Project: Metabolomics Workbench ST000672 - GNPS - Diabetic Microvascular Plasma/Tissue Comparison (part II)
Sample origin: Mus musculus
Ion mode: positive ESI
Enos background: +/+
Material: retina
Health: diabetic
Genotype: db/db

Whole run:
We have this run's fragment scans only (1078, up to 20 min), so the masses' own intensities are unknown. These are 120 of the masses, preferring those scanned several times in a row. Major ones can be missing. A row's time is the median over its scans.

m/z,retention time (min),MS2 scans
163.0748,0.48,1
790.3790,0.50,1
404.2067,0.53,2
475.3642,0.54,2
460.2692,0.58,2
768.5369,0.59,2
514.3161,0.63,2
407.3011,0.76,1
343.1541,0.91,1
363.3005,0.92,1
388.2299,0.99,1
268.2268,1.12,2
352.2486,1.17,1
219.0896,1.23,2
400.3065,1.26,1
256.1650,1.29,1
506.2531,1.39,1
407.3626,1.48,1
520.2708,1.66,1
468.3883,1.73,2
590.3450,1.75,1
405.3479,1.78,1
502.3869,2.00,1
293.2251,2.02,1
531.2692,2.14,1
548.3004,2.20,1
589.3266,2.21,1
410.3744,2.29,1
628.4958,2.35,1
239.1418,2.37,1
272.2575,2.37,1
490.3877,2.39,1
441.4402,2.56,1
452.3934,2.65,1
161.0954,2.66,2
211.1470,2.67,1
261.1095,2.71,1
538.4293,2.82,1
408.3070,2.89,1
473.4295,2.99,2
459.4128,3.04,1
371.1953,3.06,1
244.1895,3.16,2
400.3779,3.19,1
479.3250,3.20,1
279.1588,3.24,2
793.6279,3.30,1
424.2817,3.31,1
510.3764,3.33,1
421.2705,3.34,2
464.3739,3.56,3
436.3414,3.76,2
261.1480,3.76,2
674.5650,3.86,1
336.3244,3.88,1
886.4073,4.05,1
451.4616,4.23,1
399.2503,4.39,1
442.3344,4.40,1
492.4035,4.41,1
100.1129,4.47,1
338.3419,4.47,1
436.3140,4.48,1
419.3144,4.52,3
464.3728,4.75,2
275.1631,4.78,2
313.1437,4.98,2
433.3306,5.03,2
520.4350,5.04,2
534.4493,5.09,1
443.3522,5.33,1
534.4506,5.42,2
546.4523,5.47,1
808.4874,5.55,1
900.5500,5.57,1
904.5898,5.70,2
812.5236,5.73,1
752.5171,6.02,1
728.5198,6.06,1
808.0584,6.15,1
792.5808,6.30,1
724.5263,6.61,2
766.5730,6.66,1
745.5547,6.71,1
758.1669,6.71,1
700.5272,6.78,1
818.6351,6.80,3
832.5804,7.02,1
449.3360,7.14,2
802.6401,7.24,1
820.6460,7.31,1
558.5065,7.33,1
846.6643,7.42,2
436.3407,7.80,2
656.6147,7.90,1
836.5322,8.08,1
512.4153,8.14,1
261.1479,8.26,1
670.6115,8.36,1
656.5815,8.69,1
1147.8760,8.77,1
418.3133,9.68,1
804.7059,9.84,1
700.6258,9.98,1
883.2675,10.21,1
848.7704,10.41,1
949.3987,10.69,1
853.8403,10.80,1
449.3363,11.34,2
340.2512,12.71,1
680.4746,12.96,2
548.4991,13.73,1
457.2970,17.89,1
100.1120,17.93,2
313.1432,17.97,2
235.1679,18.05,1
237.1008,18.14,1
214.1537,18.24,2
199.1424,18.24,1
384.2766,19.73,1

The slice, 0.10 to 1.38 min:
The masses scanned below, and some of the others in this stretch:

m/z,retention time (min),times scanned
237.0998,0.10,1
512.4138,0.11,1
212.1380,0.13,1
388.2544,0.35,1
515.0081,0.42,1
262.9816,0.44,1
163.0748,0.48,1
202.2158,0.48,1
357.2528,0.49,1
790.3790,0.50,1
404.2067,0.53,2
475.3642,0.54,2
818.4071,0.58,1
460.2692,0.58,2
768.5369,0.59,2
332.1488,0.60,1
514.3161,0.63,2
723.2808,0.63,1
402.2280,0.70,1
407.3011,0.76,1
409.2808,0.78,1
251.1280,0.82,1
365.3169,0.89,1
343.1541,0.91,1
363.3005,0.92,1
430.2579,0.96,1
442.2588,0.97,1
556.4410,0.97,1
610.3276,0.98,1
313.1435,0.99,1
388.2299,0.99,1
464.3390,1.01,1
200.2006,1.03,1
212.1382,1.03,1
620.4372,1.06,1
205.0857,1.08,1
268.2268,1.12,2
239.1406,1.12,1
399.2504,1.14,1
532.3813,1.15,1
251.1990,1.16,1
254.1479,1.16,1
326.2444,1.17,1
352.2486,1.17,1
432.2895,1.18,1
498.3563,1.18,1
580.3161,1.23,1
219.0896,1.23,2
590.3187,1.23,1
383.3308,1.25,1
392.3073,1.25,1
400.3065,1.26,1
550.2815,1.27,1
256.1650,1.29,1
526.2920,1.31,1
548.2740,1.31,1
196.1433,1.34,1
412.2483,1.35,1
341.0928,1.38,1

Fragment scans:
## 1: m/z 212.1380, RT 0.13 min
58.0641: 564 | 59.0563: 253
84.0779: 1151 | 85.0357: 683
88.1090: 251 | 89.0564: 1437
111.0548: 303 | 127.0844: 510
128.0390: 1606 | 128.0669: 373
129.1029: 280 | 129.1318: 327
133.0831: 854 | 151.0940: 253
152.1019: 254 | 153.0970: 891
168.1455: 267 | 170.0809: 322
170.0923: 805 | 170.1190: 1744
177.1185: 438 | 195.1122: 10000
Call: Mass differences fit NH3 to 195.1122. Ranked ion formulas (unconfirmed): C10H18N3O2+, score 0.73. Top candidate: [M+H]+ of C10H17N3O2. If C10H18N3O2+: assigned product ions: 195.1122 C10H15N2O2+, 170.0923 C7H12N3O2+, 58.0641 C3H8N+. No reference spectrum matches.

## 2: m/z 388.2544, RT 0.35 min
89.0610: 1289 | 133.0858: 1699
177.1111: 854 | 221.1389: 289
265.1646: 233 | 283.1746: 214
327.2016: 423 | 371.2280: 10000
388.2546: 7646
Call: Best structure, with high confidence: Octaethylene glycol, OCCOCCOCCOCCOCCOCCOCCOCCO (C16H34O9, [M+NH4]+). Class: Organooxygen compounds.
Assigned peaks: m/z 388.2546 C16H38NO9+ precursor | m/z 371.2280 C16H35O9+ (loss of NH3) | m/z 327.2016 C14H31O8+ (loss of C2H7NO) | m/z 177.1111 C8H17O4+ | m/z 133.0858 C6H13O3+
Ranked candidates for C16H34O9 [M+NH4]+: Octaethylene glycol, OCCOCCOCCOCCOCCOCCOCCOCCO: 0.91 | something else: 0.09

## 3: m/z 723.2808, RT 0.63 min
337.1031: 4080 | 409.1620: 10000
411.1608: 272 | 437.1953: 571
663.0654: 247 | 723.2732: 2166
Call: Ranked ion formulas (unconfirmed): C30H47N2O18+, score 0.10. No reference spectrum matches.

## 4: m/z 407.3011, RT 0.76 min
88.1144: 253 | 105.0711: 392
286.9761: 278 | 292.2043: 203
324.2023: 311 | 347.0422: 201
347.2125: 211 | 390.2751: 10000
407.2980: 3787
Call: Mass differences fit NH3 to 390.2751. Ranked ion formulas (unconfirmed): C22H39N4O3+, score 0.88. Top candidate: [M+H]+ of C22H38N4O3. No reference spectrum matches.

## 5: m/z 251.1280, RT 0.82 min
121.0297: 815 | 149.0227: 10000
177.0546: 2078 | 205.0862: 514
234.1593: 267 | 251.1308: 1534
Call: Ion C14H19O4+, likely [M+H]+ of C14H18O4; structure open. Class: Benzene and substituted derivatives.
Assigned peaks: m/z 205.0862 C12H13O3+ (loss of C2H6O) | m/z 177.0546 C10H9O3+ (loss of C4H10O) | m/z 149.0227 C8H5O3+ | m/z 121.0297 C7H5O2+
Ranked candidates for C14H18O4 [M+H]+: 2-O-butyl 1-O-ethyl benzene-1,2-dicarboxylate, CCCCOC(=O)c1ccccc1C(=O)OCC: 0.29 | something else: 0.71

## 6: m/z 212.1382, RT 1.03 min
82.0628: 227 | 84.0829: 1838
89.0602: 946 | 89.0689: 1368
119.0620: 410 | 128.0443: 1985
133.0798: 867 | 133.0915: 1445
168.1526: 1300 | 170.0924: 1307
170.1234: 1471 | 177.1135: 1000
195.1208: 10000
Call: Mass differences fit C3H6 to 170.0924. Fragments with one fitting formula: 89.0602 C4H9O2+. Formula: undetermined. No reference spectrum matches.

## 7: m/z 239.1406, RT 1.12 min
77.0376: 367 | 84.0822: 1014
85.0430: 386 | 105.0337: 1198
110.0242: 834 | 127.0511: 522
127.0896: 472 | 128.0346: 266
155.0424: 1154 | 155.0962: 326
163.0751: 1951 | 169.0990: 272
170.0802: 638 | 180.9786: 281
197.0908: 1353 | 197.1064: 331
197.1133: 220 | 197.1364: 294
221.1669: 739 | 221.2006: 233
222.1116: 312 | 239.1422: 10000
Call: Fragments with one fitting formula: 128.0346 C5H6NO3+, 110.0242 C5H4NO2+. Formula: undetermined. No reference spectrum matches.

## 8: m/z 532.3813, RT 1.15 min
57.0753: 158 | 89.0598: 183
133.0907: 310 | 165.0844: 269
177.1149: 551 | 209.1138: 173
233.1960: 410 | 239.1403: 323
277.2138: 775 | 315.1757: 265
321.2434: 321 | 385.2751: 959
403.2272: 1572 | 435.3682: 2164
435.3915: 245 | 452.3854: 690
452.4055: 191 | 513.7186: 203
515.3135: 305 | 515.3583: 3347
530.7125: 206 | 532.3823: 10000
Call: Tentatively CC(C)(C)CC(C)(C)c1ccc(OCCOCCOCCOCCOCCOCCOCCO)cc1 (C28H50O8, [M+NH4]+). Class: Benzene and substituted derivatives. This scan alone may not settle the call.
Assigned peaks: m/z 532.3823 C28H54NO8+ precursor | m/z 515.3583 C28H51O8+ (loss of NH3) | m/z 435.3682 C24H51O6+ (loss of C4H3NO2) | m/z 385.2751 C25H37O3+
Ranked candidates for C28H50O8 [M+NH4]+: CC(C)(C)CC(C)(C)c1ccc(OCCOCCOCCOCCOCCOCCOCCO)cc1: 0.63 | something else: 0.37

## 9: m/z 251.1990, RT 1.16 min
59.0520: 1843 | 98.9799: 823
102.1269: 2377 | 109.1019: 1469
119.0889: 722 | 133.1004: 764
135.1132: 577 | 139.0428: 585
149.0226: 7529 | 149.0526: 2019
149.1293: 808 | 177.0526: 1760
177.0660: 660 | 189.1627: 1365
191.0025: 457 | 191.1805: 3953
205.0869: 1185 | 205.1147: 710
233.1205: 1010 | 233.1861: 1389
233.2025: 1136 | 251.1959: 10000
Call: Fragments with one fitting formula: 102.1269 C6H16N+. Formula: undetermined. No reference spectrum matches.

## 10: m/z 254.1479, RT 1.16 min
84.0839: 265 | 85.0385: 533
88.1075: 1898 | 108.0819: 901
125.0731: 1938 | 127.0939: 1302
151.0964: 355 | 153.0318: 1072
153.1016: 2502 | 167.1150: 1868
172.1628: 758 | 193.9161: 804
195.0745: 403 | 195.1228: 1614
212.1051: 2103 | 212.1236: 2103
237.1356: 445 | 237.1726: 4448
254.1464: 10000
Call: Fragments with one fitting formula: 85.0385 C3H5N2O+. Formula: undetermined. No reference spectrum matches.

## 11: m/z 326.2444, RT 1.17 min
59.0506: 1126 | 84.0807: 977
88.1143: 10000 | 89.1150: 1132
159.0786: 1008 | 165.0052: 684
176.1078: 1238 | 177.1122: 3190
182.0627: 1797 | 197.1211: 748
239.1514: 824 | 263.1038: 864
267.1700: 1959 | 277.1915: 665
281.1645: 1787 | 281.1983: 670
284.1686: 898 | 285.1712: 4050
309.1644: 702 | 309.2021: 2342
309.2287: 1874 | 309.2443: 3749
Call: Mass differences fit C3H9N to 267.1700. Fragments with one fitting formula: 84.0807 C5H10N+. Formula: undetermined. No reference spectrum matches.

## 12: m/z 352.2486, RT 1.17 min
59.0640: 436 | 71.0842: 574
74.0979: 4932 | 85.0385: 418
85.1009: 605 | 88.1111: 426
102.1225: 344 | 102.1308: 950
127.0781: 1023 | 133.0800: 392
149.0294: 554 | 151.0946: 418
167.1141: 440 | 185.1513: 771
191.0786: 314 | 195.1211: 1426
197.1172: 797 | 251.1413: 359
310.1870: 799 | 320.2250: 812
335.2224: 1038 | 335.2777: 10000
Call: Mass differences fit NH3 to 335.2224. Fragments with one fitting formula: 85.1009 C6H13+. Formula: undetermined. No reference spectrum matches.

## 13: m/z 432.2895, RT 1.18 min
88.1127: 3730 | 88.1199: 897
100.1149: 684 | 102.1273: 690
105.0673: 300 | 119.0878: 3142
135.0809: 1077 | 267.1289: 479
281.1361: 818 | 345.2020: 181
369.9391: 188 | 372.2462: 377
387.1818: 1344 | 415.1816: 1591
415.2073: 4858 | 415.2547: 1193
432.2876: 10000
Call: Fragments with one fitting formula: 102.1273 C6H16N+, 88.1127 C5H14N+. Formula: undetermined. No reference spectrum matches.

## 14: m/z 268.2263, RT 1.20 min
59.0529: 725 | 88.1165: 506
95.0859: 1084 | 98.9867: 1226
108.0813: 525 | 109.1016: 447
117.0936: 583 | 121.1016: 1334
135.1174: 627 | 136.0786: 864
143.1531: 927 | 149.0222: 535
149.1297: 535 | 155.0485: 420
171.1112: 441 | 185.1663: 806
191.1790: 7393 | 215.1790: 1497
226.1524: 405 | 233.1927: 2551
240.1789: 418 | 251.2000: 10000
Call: Tentatively Sclareolide, CC1(C)CCCC2(C)C1CCC1(C)OC(=O)CC12 (C16H26O2, [M+NH4]+).
Assigned peaks: m/z 251.2000 C16H27O2+ (loss of NH3) | m/z 215.1790 C16H23+ (loss of 2 H2O + NH3) | m/z 191.1790 C14H23+ (loss of C2H7NO2) | m/z 135.1174 C10H15+ | m/z 121.1016 C9H13+ | m/z 109.1016 C8H13+ | m/z 95.0859 C7H11+
Ranked candidates for C16H26O2 [M+NH4]+: Sclareolide, CC1(C)CCCC2(C)C1CCC1(C)OC(=O)CC12: 0.51 | CC1CC2C(C)(C)CCCC2(C)C2CC(=O)OC12: 0.03 | something else: 0.46

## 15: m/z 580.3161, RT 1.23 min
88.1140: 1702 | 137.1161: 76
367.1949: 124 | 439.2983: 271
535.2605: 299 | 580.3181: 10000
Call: Mass differences fit C2H7N to 535.2605, C2H8NO4P to 439.2983. Formula: undetermined. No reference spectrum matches.

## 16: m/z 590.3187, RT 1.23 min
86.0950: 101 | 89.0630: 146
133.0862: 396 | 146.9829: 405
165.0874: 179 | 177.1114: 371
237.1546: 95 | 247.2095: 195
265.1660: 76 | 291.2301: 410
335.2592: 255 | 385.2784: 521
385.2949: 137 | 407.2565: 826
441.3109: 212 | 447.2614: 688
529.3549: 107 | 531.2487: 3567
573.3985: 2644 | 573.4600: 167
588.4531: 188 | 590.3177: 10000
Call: Probably LPC 22:6, C30H50NO7P, as [M+Na]+.
Assigned peaks: m/z 590.3177 C30H50NNaO7P+ precursor | m/z 531.2487 C27H41NaO7P+ (loss of C3H9N) | m/z 335.2592 C21H35O3+ | m/z 165.0874 C8H14NaO2+

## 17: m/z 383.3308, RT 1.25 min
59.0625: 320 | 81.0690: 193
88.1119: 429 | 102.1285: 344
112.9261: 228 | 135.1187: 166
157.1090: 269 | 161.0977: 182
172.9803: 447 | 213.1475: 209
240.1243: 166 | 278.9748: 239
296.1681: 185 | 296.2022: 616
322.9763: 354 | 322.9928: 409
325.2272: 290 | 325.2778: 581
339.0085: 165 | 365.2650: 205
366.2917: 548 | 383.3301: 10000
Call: Fragments with one fitting formula: 102.1285 C6H16N+, 88.1119 C5H14N+. Formula: undetermined. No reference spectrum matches.

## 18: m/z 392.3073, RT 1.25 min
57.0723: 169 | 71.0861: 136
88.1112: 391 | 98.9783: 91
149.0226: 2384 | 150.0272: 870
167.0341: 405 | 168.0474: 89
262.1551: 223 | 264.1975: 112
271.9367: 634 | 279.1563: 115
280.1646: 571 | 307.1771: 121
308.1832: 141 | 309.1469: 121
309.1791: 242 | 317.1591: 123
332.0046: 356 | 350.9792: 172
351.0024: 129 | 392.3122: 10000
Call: Fragments with one fitting formula: 88.1112 C5H14N+, 71.0861 C5H11+. Formula: undetermined. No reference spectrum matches.

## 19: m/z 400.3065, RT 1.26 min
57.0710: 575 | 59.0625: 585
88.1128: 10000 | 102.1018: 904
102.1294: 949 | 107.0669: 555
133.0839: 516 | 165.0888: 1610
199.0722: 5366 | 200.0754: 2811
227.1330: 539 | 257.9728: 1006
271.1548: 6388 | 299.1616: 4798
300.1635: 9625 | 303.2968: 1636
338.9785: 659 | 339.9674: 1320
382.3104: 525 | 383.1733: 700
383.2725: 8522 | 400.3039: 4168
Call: Tentative composition C22H42NO5+. This scan alone may not settle the call.

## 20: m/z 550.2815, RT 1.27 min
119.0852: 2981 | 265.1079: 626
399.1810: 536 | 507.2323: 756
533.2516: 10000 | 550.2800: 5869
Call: Tentative composition C32H40NO7+.
Assigned peaks: m/z 550.2800 C32H40NO7+ precursor | m/z 533.2516 C32H37O7+ (loss of NH3) | m/z 399.1810 C23H27O6+ | m/z 265.1079 C14H17O5+ | m/z 119.0852 C9H11+

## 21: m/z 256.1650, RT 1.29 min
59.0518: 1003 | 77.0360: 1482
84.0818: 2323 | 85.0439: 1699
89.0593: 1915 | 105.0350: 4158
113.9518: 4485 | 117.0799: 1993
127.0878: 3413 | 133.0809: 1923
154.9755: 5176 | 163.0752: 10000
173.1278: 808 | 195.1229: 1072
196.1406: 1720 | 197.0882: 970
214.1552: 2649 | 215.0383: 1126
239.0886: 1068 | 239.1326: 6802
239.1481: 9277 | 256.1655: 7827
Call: Mass differences fit C2H2O to 214.1552. Fragments with one fitting formula: 127.0878 C6H11N2O+, 89.0593 C4H9O2+, 84.0818 C5H10N+. Often a marker: 89.0593 (polyethylene glycol unit), 84.0818 (lysine or pipecolate immonium); isomers are possible. Formula: undetermined. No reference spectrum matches.

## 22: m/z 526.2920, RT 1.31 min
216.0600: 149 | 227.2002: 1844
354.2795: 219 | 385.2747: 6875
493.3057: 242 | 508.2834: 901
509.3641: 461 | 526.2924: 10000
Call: Lipid: LPE 22:6 (C27H44NO7P, [M+H]+).
Assigned peaks: m/z 526.2924 C27H45NO7P+ precursor | m/z 508.2834 C27H43NO6P+ (loss of H2O) | m/z 385.2747 C25H37O3+ | m/z 227.2002 C14H27O2+

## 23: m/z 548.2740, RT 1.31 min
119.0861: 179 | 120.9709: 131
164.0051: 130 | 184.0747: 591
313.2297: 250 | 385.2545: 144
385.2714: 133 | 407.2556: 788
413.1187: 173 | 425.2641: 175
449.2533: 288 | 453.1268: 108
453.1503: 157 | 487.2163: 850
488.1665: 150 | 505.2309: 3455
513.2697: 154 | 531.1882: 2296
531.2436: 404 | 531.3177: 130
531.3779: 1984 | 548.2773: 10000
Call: Comes out with scan 22, and together they fit one molecule, C27H44NO7P, as [M+H]+ there and [M+Na]+ here. That would make the ion C27H44NNaO7P+.

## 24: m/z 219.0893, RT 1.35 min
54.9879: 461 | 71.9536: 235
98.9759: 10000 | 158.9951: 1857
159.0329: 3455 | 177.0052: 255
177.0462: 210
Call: Likely metal adduct ion.

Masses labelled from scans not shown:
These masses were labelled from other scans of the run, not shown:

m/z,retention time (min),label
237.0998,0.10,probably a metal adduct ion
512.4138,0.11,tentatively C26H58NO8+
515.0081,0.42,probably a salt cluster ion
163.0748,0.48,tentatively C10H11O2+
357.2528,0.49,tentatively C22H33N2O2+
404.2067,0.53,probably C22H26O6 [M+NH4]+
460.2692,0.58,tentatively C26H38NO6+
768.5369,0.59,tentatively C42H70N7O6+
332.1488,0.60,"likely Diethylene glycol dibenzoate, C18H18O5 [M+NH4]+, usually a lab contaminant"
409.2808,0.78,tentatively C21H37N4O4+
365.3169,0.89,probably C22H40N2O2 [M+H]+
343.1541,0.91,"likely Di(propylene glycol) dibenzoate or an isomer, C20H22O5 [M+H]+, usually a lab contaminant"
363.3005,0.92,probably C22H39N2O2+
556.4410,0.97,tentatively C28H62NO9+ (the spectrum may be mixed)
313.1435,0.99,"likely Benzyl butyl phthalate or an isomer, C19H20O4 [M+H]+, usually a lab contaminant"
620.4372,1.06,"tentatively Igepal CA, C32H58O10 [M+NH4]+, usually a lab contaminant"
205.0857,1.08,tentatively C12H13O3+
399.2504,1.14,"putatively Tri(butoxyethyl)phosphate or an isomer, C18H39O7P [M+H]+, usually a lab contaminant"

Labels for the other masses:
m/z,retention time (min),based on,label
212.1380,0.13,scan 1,no label
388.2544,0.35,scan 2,"Octaethylene glycol, C16H34O9 [M+NH4]+, usually a lab contaminant"
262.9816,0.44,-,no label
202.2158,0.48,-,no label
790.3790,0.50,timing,probably [2M+NH4]+ of the molecule that gives 404.2067 (C22H26O6)
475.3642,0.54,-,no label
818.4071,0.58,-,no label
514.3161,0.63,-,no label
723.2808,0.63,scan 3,no label
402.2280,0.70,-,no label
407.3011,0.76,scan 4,no label
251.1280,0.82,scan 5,probably C14H18O4 [M+H]+
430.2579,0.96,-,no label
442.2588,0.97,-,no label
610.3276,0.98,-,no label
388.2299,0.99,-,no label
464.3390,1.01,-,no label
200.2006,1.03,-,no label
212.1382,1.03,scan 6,no label
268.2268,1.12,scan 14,"tentatively Sclareolide, C16H26O2 [M+NH4]+"
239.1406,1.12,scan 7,no label
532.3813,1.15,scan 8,"tentatively CC(C)(C)CC(C)(C)c1ccc(OCCOCCOCCOCCOCCOCCOCCO)cc1, C28H50O8 [M+NH4]+, usually a lab contaminant"
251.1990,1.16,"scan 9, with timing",probably [M+H]+ of the molecule that gives 268.2268 (tentatively Sclareolide)
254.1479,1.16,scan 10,no label
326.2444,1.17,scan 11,no label
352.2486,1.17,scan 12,no label
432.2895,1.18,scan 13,no label
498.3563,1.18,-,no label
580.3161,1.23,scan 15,no label
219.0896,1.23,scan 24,probably a metal adduct ion
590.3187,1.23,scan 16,"likely LPC 22:6, C30H50NO7P [M+Na]+"
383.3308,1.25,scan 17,no label
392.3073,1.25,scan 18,no label
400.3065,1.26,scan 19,tentatively C22H42NO5+
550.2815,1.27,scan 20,tentatively C32H40NO7+
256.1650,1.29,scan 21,no label
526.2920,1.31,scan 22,"LPE 22:6, C27H44NO7P [M+H]+"
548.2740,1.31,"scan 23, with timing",probably [M+Na]+ of the molecule that gives 526.2920 (LPE 22:6)
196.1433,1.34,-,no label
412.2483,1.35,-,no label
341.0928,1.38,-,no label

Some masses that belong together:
- At 0.53 min, 2 masses probably come from one molecule, C22H26O6: 404.2067 [M+NH4]+ and 790.3790 [2M+NH4]+.
- At 1.12 min, 2 masses probably come from one molecule, tentatively Sclareolide (C16H26O2): 268.2268 [M+NH4]+ and 251.1990 [M+H]+.
- At 1.31 min, 2 masses probably come from one molecule, LPE 22:6 (C27H44NO7P): 526.2920 [M+H]+ and 548.2740 [M+Na]+.